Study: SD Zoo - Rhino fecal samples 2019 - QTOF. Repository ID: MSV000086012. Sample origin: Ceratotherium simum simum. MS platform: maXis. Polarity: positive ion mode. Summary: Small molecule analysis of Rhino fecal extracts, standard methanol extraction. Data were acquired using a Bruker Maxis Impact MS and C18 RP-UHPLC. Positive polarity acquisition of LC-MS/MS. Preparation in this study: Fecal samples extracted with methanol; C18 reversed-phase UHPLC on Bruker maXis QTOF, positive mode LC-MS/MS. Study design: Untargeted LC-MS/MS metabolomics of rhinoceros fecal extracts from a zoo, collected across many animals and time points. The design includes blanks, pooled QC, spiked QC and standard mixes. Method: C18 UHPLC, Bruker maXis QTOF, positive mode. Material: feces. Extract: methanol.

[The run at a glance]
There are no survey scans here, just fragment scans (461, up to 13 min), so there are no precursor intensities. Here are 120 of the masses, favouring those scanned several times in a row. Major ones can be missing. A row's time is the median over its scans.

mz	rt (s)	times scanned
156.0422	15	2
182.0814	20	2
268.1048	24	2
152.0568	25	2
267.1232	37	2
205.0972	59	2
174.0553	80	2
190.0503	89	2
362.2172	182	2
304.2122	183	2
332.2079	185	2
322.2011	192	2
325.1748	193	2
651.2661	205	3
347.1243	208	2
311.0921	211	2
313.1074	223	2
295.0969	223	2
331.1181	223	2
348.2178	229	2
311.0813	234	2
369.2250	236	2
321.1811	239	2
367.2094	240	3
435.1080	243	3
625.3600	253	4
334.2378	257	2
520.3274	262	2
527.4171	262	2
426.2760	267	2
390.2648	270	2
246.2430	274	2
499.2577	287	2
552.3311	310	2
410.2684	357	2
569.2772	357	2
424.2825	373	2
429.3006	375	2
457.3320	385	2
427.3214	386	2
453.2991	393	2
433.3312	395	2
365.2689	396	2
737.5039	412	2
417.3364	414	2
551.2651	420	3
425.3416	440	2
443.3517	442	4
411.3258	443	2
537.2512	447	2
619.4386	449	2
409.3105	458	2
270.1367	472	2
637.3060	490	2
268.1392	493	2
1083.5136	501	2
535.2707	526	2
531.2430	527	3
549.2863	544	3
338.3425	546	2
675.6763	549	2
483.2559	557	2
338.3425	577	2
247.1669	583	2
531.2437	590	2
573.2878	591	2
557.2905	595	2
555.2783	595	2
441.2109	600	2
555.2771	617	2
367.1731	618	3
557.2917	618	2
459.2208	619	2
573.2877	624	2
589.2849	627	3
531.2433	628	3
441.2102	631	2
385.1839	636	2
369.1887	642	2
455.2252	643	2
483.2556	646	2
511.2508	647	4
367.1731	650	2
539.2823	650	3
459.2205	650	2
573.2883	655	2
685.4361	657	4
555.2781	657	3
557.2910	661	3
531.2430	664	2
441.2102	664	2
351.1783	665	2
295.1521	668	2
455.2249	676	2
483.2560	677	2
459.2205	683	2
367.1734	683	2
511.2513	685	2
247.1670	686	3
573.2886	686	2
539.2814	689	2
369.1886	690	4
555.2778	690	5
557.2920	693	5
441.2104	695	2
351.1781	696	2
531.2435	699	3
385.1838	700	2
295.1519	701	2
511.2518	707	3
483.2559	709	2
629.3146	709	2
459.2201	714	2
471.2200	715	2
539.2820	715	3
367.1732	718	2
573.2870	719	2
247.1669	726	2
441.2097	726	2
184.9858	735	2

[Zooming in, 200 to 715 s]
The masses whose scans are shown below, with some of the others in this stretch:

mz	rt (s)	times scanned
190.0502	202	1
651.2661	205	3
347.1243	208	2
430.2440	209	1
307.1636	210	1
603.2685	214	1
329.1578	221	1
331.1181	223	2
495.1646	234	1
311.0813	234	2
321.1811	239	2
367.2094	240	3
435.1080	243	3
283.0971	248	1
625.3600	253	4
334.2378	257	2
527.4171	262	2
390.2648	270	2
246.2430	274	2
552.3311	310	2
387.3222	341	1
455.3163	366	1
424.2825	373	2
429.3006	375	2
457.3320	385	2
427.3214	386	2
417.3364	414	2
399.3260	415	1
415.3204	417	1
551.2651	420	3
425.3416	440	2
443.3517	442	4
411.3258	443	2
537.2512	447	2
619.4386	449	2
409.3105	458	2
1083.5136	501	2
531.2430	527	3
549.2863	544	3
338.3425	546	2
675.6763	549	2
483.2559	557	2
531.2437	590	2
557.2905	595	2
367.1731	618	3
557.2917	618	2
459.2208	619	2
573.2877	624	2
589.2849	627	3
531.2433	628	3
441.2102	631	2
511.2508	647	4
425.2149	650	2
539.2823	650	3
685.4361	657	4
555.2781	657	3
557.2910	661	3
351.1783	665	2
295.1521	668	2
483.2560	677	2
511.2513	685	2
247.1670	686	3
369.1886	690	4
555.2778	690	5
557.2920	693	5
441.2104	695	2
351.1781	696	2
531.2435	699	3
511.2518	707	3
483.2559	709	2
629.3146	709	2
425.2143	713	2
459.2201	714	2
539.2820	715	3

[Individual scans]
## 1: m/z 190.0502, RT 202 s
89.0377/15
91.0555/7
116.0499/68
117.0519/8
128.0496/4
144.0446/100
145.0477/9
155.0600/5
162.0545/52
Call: Likely formula C10H7NO3 ([M+H]+, ion C10H8NO3+). Class: Quinolines and derivatives.
Structure candidates for C10H7NO3 [M+H]+, most likely first: Kynurenic acid, O=C(O)c1cc(=O)c2ccccc2[nH]1: 0.47 | 8-hydroxy-2-quinolinecarboxylic acid, O=C(O)c1ccc2cccc(O)c2n1: 0.05 | other: 0.48
Peak formulas, by exact mass: 162.0545 C9H8NO2+ loss of CO | 144.0446 C9H6NO+ loss of CH2O2 | 128.0496 C9H6N+ loss of CH2O3 | 116.0499 C8H6N+ loss of C2H2O3 | 89.0377 C7H5+

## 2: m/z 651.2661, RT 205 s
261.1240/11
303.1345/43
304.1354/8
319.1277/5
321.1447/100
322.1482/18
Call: Best ion formula, uncertain: C33H39N4O10+.
Peak formulas, by exact mass: 321.1447 C16H21N2O5+ | 319.1277 C16H19N2O5+ | 303.1345 C16H19N2O4+ | 261.1240 C14H17N2O3+

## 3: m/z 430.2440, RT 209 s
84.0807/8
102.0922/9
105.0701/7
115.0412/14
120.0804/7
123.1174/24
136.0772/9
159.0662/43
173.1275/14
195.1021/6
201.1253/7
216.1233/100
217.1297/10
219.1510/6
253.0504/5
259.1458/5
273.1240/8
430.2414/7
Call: [M+H]+ of C21H35NO8, probably COC(=O)CCC(=O)OCCN1C(C)(C)CC(OC(=O)CCC(=O)OC)CC1(C)C.
Structure candidates for C21H35NO8 [M+H]+, most likely first: COC(=O)CCC(=O)OCCN1C(C)(C)CC(OC(=O)CCC(=O)OC)CC1(C)C: 0.74 | other: 0.26
Peak formulas, by exact mass: 430.2414 precursor | 216.1233 C10H18NO4+ | 159.0662 C7H11O4+ (*CCOC(=O)CCC(=O)OC) | 123.1174 C9H15+ | 120.0804 C8H10N+ | 115.0412 C8H5N+• | 105.0701 C8H9+ | 102.0922 C5H12NO+ | 84.0807 C5H10N+ tetrahydropyridinium (piperidine type)

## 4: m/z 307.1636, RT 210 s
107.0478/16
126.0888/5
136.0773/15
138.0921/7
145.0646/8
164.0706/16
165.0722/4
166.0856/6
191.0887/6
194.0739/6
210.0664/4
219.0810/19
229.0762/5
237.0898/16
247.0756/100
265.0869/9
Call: Best ion formula, uncertain: C16H23N2O4+. A better scan would help confirm this. Much of the strong signal is not assigned to this ion.

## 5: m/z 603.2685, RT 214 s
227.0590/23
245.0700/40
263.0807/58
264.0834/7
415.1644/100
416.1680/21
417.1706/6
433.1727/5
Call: Formula candidates: C32H40N2NaO8+, score 0.11.

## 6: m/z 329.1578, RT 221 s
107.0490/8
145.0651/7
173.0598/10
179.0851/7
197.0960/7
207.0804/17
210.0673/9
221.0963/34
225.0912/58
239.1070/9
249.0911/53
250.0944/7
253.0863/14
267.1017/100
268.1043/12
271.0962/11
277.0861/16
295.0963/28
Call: Likely metal adduct ion.

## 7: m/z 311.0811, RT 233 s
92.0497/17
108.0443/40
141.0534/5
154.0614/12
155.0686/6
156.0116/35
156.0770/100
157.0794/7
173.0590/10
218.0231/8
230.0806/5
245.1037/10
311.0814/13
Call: [M+H]+ of C12H14N4O4S, probably Sulfadimethoxine, COc1cc(NS(=O)(=O)c2ccc(N)cc2)nc(OC)n1. Class: Benzene and substituted derivatives.
Structure candidates for C12H14N4O4S [M+H]+, most likely first: Sulfadimethoxine, COc1cc(NS(=O)(=O)c2ccc(N)cc2)nc(OC)n1: 0.79 | sulphamoprine, COc1cc(OC)nc(NS(=O)(=O)c2ccc(N)cc2)n1: 0.09 | Sulfadoxine, COc1ncnc(NS(=O)(=O)c2ccc(N)cc2)c1OC: 0.05 | other: 0.07
Peak formulas, by exact mass: 311.0814 precursor | 245.1037 C12H13N4O2+ loss of H2O2S | 218.0231 C6H8N3O4S+ (*S(=O)(=O)Nc1cc(OC)nc(OC)n1) | 156.0770 C6H10N3O2+ (*Nc1cc(OC)nc(OC)n1) | 156.0116 C6H6NO2S+ (*S(=O)(=O)c1ccc(N)cc1) | 154.0614 C6H8N3O2+ (*Nc1cc(OC)nc(OC)n1) | 108.0443 C6H6NO+ | 92.0497 C6H6N+ (*c1ccc(N)cc1)

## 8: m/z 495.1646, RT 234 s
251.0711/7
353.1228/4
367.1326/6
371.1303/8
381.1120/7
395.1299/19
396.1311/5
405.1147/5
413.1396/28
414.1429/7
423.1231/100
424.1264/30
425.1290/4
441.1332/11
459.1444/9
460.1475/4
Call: Best ion formula, uncertain: C27H27O9+.
Peak formulas, by exact mass: 459.1444 C27H23O7+ loss of 2 H2O | 441.1332 C27H21O6+ loss of 3 H2O | 423.1231 C27H19O5+ | 413.1396 C26H21O5+ | 405.1147 C27H17O4+ | 395.1299 C26H19O4+ | 381.1120 C25H17O4+ | 367.1326 C25H19O3+ | 353.1228 C17H21O8+ | 251.0711 C16H11O3+

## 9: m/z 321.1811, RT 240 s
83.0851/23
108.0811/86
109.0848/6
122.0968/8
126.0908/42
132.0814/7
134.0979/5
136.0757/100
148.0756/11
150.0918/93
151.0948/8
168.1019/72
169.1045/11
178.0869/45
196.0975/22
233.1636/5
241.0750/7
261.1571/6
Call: Likely formula C17H24N2O4 ([M+H]+, ion C17H25N2O4+).
Peak formulas, by exact mass: 233.1636 C14H21N2O+ loss of C3H4O3 | 196.0975 C10H14NO3+ | 178.0869 C10H12NO2+ | 168.1019 C9H14NO2+ | 150.0918 C9H12NO+ | 148.0756 C9H10NO+ | 136.0757 C8H10NO+ | 132.0814 C9H10N+ | 126.0908 C7H12NO+ | 122.0968 C8H12N+ | 108.0811 C7H10N+ | 83.0851 C6H11+

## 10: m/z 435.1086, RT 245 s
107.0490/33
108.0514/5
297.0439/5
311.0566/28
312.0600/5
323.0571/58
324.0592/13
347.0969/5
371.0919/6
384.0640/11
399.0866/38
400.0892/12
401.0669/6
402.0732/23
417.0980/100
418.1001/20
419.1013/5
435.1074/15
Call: Likely formula C24H18O8 ([M+H]+, ion C24H19O8+).
Peak formulas, by exact mass: 435.1074 precursor | 417.0980 C24H17O7+ loss of H2O | 402.0732 C23H14O7+• | 401.0669 C23H13O7+ | 399.0866 C24H15O6+ loss of 2 H2O | 384.0640 C23H12O6+• | 371.0919 C23H15O5+ loss of CH2O2 + H2O | 323.0571 C18H11O6+ | 311.0566 C17H11O6+ | 107.0490 C7H7O+

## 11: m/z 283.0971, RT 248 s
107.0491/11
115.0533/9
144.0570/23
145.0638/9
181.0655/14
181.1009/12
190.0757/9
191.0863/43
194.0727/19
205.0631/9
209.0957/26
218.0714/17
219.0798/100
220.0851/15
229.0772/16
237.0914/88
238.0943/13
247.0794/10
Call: Likely formula C17H14O4 ([M+H]+, ion C17H15O4+).
Structure candidates for C17H14O4 [M+H]+, most likely first: O=C(O)C(C=Cc1ccc(O)cc1)=Cc1ccc(O)cc1: 0.08 | O=C(O)C=Cc1ccc(O)c(C=Cc2ccc(O)cc2)c1: 0.04 | other: 0.88
Peak formulas, by exact mass: 237.0914 C16H13O2+ loss of CH2O2 | 219.0798 C16H11O+ loss of CH2O2 + H2O | 218.0714 C16H10O+• | 209.0957 C15H13O+ loss of C2H2O3 | 194.0727 C14H10O+• | 191.0863 C15H11+ loss of C2H4O4 | 181.1009 C14H13+ | 144.0570 C10H8O+• | 115.0533 C9H7+ | 107.0491 C7H7O+

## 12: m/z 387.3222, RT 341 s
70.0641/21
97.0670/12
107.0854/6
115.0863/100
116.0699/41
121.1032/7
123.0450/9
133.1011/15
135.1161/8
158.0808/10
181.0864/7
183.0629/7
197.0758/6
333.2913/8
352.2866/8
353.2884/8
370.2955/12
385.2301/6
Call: The ion is C21H43N2O4+. Class: Carboxylic acids and derivatives.
Peak formulas, by exact mass: 370.2955 C21H40NO4+ loss of NH3 | 352.2866 C21H38NO3+ loss of H2O + NH3 | 333.2913 C21H37N2O+ loss of 3 H2O | 158.0808 C7H12NO3+ | 135.1161 C10H15+ | 133.1011 C10H13+ | 116.0699 C5H10NO2+ | 115.0863 C5H11N2O+ | 107.0854 C8H11+

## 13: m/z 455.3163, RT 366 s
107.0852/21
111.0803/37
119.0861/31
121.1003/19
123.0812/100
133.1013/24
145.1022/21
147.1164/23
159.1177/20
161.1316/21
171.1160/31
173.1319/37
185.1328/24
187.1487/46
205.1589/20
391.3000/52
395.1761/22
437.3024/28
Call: The ion is C29H43O4+.
Peak formulas, by exact mass: 391.3000 C28H39O+ loss of CH2O2 + H2O | 205.1589 C14H21O+ | 187.1487 C14H19+ | 185.1328 C14H17+ | 173.1319 C13H17+ | 171.1160 C13H15+ | 161.1316 C12H17+ | 159.1177 C12H15+ | 147.1164 C11H15+ | 145.1022 C11H13+ | 133.1013 C10H13+ | 123.0812 C8H11O+ | 121.1003 C9H13+ | 119.0861 C9H11+ | 111.0803 C7H11O+ | 107.0852 C8H11+

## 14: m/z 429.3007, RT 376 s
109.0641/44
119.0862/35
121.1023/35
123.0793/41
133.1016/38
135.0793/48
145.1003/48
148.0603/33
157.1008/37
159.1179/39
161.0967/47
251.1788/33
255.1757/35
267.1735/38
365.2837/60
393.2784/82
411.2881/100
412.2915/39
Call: The ion is C27H41O4+.
Peak formulas, by exact mass: 411.2881 C27H39O3+ loss of H2O | 393.2784 C27H37O2+ loss of 2 H2O | 365.2837 C26H37O+ loss of CH2O2 + H2O | 267.1735 C19H23O+ | 255.1757 C18H23O+ | 251.1788 C19H23+ | 161.0967 C11H13O+ | 159.1179 C12H15+ | 157.1008 C12H13+ | 145.1003 C11H13+ | 133.1016 C10H13+ | 119.0862 C9H11+ | 109.0641 C7H9O+

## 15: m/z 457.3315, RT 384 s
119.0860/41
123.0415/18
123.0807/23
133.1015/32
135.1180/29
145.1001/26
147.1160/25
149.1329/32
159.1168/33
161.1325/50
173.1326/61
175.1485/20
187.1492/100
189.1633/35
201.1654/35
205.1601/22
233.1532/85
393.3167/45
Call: Likely formula C29H44O4 ([M+H]+, ion C29H45O4+).
Structure candidates for C29H44O4 [M+H]+, most likely first: 30-Norhederagenin, C=C1CCC2(C(=O)O)CCC3(C)C(=CCC4C5(C)CCC(O)C(C)(CO)C5CCC43C)C2C1: 0.14 | CC1CCCC2(C(=O)O)CCC3(C)C(=CCC4C5(C)CC(O)C(=O)C(C)(C)C5CCC43C)C12: 0.04 | other: 0.82
Peak formulas, by exact mass: 393.3167 C28H41O+ loss of CH2O2 + H2O | 233.1532 C15H21O2+ | 189.1633 C14H21+ | 187.1492 C14H19+ | 175.1485 C13H19+ | 173.1326 C13H17+ | 161.1325 C12H17+ | 159.1168 C12H15+ | 149.1329 C11H17+ | 147.1160 C11H15+ | 133.1015 C10H13+ | 123.0807 C8H11O+ | 119.0860 C9H11+

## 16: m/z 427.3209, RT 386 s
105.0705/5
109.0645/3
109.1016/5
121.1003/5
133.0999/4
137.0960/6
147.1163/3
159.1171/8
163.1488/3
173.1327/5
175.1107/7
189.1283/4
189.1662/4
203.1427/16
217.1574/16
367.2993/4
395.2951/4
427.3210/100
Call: Best ion formula, uncertain: C28H43O3+.
Peak formulas, by exact mass: 427.3210 precursor | 395.2951 C27H39O2+ loss of CH4O | 367.2993 C26H39O+ loss of C2H4O2 | 217.1574 C15H21O+ | 203.1427 C14H19O+ | 189.1283 C13H17O+ | 173.1327 C13H17+ | 163.1488 C12H19+ | 159.1171 C12H15+ | 147.1163 C11H15+ | 137.0960 C9H13O+ | 121.1003 C9H13+ | 109.1016 C8H13+ | 109.0645 C7H9O+ | 105.0705 C8H9+

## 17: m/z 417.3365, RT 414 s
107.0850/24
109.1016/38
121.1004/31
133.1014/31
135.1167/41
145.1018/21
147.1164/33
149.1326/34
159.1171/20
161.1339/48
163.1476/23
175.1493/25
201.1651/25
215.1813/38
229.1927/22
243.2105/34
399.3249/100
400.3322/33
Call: The ion is C27H45O3+. Class: Steroids and steroid derivatives.
Peak formulas, by exact mass: 400.3322 C27H44O2+• | 399.3249 C27H43O2+ loss of H2O | 243.2105 C18H27+ | 201.1651 C15H21+ | 175.1493 C13H19+ | 163.1476 C12H19+ | 159.1171 C12H15+ | 149.1326 C11H17+ | 147.1164 C11H15+ | 145.1018 C11H13+ | 135.1167 C10H15+ | 133.1014 C10H13+ | 121.1004 C9H13+ | 109.1016 C8H13+ | 107.0850 C8H11+

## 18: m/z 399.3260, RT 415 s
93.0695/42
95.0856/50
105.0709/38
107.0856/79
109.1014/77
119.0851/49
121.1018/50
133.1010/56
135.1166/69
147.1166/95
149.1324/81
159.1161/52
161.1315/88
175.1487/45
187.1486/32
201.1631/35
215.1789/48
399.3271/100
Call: The ion is C27H43O2+. Class: Steroids and steroid derivatives.
Peak formulas, by exact mass: 399.3271 precursor | 215.1789 C16H23+ | 201.1631 C15H21+ | 187.1486 C14H19+ | 175.1487 C13H19+ | 159.1161 C12H15+ | 149.1324 C11H17+ | 147.1166 C11H15+ | 135.1166 C10H15+ | 133.1010 C10H13+ | 121.1018 C9H13+ | 119.0851 C9H11+ | 109.1014 C8H13+ | 107.0856 C8H11+ | 105.0709 C8H9+ | 95.0856 C7H11+ | 93.0695 C7H9+

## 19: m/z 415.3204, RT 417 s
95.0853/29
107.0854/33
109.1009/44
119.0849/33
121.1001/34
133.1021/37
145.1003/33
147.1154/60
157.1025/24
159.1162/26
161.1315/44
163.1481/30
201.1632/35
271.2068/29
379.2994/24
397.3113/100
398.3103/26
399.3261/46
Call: The ion is C27H43O3+. Class: Steroids and steroid derivatives.
Peak formulas, by exact mass: 397.3113 C27H41O2+ loss of H2O | 379.2994 C27H39O+ loss of 2 H2O | 271.2068 C19H27O+ | 201.1632 C15H21+ | 163.1481 C12H19+ | 161.1315 C12H17+ | 159.1162 C12H15+ | 145.1003 C11H13+ | 133.1021 C10H13+ | 119.0849 C9H11+ | 109.1009 C8H13+ | 107.0854 C8H11+ | 95.0853 C7H11+

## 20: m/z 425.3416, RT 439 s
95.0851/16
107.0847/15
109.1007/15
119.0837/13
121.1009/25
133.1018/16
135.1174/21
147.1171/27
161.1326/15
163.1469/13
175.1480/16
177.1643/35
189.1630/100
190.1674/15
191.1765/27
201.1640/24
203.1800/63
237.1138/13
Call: The ion is C29H45O2+. Class: Prenol lipids.
Peak formulas, by exact mass: 203.1800 C15H23+ | 201.1640 C15H21+ | 189.1630 C14H21+ | 177.1643 C13H21+ | 175.1480 C13H19+ | 161.1326 C12H17+ | 147.1171 C11H15+ | 135.1174 C10H15+ | 133.1018 C10H13+ | 121.1009 C9H13+ | 109.1007 C8H13+ | 107.0847 C8H11+ | 95.0851 C7H11+

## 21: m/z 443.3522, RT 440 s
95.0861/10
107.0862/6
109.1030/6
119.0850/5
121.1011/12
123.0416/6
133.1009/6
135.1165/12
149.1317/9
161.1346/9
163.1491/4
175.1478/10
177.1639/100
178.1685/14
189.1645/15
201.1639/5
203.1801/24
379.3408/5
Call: Likely formula C29H46O3 ([M+H]+, ion C29H47O3+). Class: Prenol lipids.
Peak formulas, by exact mass: 203.1801 C15H23+ | 201.1639 C15H21+ | 189.1645 C14H21+ | 177.1639 C13H21+ | 175.1478 C13H19+ | 163.1491 C12H19+ | 149.1317 C11H17+ | 135.1165 C10H15+ | 133.1009 C10H13+ | 121.1011 C9H13+ | 119.0850 C9H11+ | 107.0862 C8H11+ | 95.0861 C7H11+

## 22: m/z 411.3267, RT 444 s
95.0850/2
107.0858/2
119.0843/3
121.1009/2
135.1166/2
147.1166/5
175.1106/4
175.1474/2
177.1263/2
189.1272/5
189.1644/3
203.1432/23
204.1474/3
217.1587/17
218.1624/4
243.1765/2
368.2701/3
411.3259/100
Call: The ion is C28H43O2+.
Peak formulas, by exact mass: 411.3259 precursor | 368.2701 C25H36O2+• | 217.1587 C15H21O+ | 203.1432 C14H19O+ | 189.1644 C14H21+ | 189.1272 C13H17O+ | 175.1474 C13H19+ | 147.1166 C11H15+ | 135.1166 C10H15+ | 121.1009 C9H13+ | 107.0858 C8H11+ | 95.0850 C7H11+

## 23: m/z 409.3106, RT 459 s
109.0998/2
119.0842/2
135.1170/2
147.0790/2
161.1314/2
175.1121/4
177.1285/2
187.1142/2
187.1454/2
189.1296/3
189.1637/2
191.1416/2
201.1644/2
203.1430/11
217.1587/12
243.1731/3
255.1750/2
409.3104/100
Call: Likely formula C28H40O2 ([M+H]+, ion C28H41O2+).
Structure candidates for C28H40O2 [M+H]+, most likely first: CC1CC(=O)CC2(C)C1CCC1(C)C2CC=C2C3=C(CCC(C)(C)C3=O)CCC21C: 0.25 | CC1(C)CC(=O)C2=C(C1)C1=CCC3C(C)(CCC4C(C)(C)C(=O)CCC43C)C1CC2: 0.13 | other: 0.62
Peak formulas, by exact mass: 409.3104 precursor | 255.1750 C18H23O+ | 243.1731 C17H23O+ | 217.1587 C15H21O+ | 203.1430 C14H19O+ | 201.1644 C15H21+ | 189.1637 C14H21+ | 177.1285 C12H17O+ | 175.1121 C12H15O+ | 135.1170 C10H15+

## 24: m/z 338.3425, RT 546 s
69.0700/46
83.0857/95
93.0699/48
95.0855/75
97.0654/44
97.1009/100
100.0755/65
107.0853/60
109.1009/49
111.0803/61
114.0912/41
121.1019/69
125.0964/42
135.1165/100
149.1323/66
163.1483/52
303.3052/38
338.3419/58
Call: The ion is C22H44NO+. Class: Fatty Acyls.
Peak formulas, by exact mass: 338.3419 precursor | 303.3052 C22H39+ loss of H2O + NH3 | 163.1483 C12H19+ | 149.1323 C11H17+ | 135.1165 C10H15+ | 125.0964 C8H13O+ | 121.1019 C9H13+ | 114.0912 C6H12NO+ | 111.0803 C7H11O+ | 109.1009 C8H13+ | 107.0853 C8H11+ | 100.0755 C5H10NO+ | 97.1009 C7H13+ | 97.0654 C6H9O+ | 95.0855 C7H11+ | 93.0699 C7H9+ | 83.0857 C6H11+ | 69.0700 C5H9+

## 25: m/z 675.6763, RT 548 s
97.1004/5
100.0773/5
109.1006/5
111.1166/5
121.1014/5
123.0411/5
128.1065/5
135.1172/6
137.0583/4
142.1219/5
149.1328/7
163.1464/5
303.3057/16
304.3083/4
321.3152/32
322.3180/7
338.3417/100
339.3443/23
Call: The ion is C44H87N2O2+. Class: Fatty Acyls.
Peak formulas, by exact mass: 338.3417 C22H44NO+ | 321.3152 C22H41O+ | 303.3057 C22H39+ | 149.1328 C11H17+ | 142.1219 C8H16NO+ | 135.1172 C10H15+ | 128.1065 C7H14NO+ | 121.1014 C9H13+ | 111.1166 C8H15+ | 109.1006 C8H13+ | 97.1004 C7H13+

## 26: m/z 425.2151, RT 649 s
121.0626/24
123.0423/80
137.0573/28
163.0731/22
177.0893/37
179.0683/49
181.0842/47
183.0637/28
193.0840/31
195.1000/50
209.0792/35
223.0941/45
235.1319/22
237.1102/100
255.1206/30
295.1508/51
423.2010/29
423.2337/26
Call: Likely formula C20H34O8 ([M+Na]+, ion C20H34NaO8+).
Peak formulas, by exact mass: 223.0941 C10H16NaO4+ | 183.0637 C7H12NaO4+ | 177.0893 C9H14NaO2+ | 163.0731 C8H12NaO2+ | 121.0626 C6H10NaO+

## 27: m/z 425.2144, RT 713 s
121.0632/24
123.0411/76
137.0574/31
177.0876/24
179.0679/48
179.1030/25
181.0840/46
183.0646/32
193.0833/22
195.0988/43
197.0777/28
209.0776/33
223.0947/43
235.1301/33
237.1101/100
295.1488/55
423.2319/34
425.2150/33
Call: Likely formula C20H34O8 ([M+Na]+, ion C20H34NaO8+).
Peak formulas, by exact mass: 425.2150 precursor | 235.1301 C12H20NaO3+ | 223.0947 C10H16NaO4+ | 183.0646 C9H11O4+ | 177.0876 C9H14NaO2+ | 121.0632 C6H10NaO+

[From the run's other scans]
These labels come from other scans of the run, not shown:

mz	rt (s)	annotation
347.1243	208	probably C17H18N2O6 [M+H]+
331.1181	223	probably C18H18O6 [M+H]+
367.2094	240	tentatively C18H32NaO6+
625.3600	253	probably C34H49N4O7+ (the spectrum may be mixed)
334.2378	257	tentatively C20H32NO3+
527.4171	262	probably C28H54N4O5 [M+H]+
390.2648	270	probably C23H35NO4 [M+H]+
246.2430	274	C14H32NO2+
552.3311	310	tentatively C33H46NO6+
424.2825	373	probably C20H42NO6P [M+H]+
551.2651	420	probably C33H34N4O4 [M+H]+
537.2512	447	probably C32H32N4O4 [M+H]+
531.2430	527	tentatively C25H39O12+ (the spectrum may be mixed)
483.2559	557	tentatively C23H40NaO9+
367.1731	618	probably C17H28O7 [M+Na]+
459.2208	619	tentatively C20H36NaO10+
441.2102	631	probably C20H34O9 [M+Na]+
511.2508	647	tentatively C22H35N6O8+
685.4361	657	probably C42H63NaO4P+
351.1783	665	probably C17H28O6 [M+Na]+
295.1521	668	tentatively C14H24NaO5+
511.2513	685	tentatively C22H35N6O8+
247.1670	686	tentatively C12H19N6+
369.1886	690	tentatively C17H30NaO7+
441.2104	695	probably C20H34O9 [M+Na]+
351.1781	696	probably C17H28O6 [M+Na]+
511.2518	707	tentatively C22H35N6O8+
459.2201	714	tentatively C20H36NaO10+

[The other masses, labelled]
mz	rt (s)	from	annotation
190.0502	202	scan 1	probably C10H7NO3 [M+H]+
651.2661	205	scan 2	tentatively C33H39N4O10+
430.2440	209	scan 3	likely COC(=O)CCC(=O)OCCN1C(C)(C)CC(OC(=O)CCC(=O)OC)CC1(C)C, C21H35NO8 [M+H]+, usually a lab contaminant
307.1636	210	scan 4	tentatively C16H23N2O4+ (the spectrum may be mixed)
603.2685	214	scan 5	no label
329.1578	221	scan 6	probably a metal adduct ion
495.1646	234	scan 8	tentatively C27H27O9+
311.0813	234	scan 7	likely Sulfadimethoxine, C12H14N4O4S [M+H]+, often an added standard
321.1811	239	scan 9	probably C17H24N2O4 [M+H]+
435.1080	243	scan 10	probably C24H18O8 [M+H]+
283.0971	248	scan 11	probably C17H14O4 [M+H]+
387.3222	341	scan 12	C21H43N2O4+
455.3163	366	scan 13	C29H43O4+
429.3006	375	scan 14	C27H41O4+
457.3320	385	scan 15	probably C29H44O4 [M+H]+
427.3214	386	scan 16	tentatively C28H43O3+
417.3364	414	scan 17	C27H45O3+
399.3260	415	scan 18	C27H43O2+
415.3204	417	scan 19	C27H43O3+
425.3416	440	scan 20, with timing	probably [M+H-H2O]+ of the molecule that gives 443.3517 (C29H46O3)
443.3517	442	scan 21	probably C29H46O3 [M+H]+
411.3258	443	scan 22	C28H43O2+
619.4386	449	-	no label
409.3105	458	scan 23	probably C28H40O2 [M+H]+
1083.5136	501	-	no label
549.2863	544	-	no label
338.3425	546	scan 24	C22H44NO+
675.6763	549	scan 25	C44H87N2O2+
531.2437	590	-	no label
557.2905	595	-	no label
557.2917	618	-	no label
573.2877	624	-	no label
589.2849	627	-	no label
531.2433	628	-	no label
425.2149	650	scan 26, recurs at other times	probably C20H34O8 [M+Na]+ (perhaps background, or a peak's tail)
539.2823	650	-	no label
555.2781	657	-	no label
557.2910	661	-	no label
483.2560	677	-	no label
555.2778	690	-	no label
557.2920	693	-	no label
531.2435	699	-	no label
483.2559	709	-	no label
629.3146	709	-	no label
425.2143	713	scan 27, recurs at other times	probably C20H34O8 [M+Na]+ (perhaps background, or a peak's tail)
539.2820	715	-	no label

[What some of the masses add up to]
- At 442 s, 2 masses probably come from one molecule, C29H46O3: 443.3517 [M+H]+ and 425.3416 [M+H-H2O]+.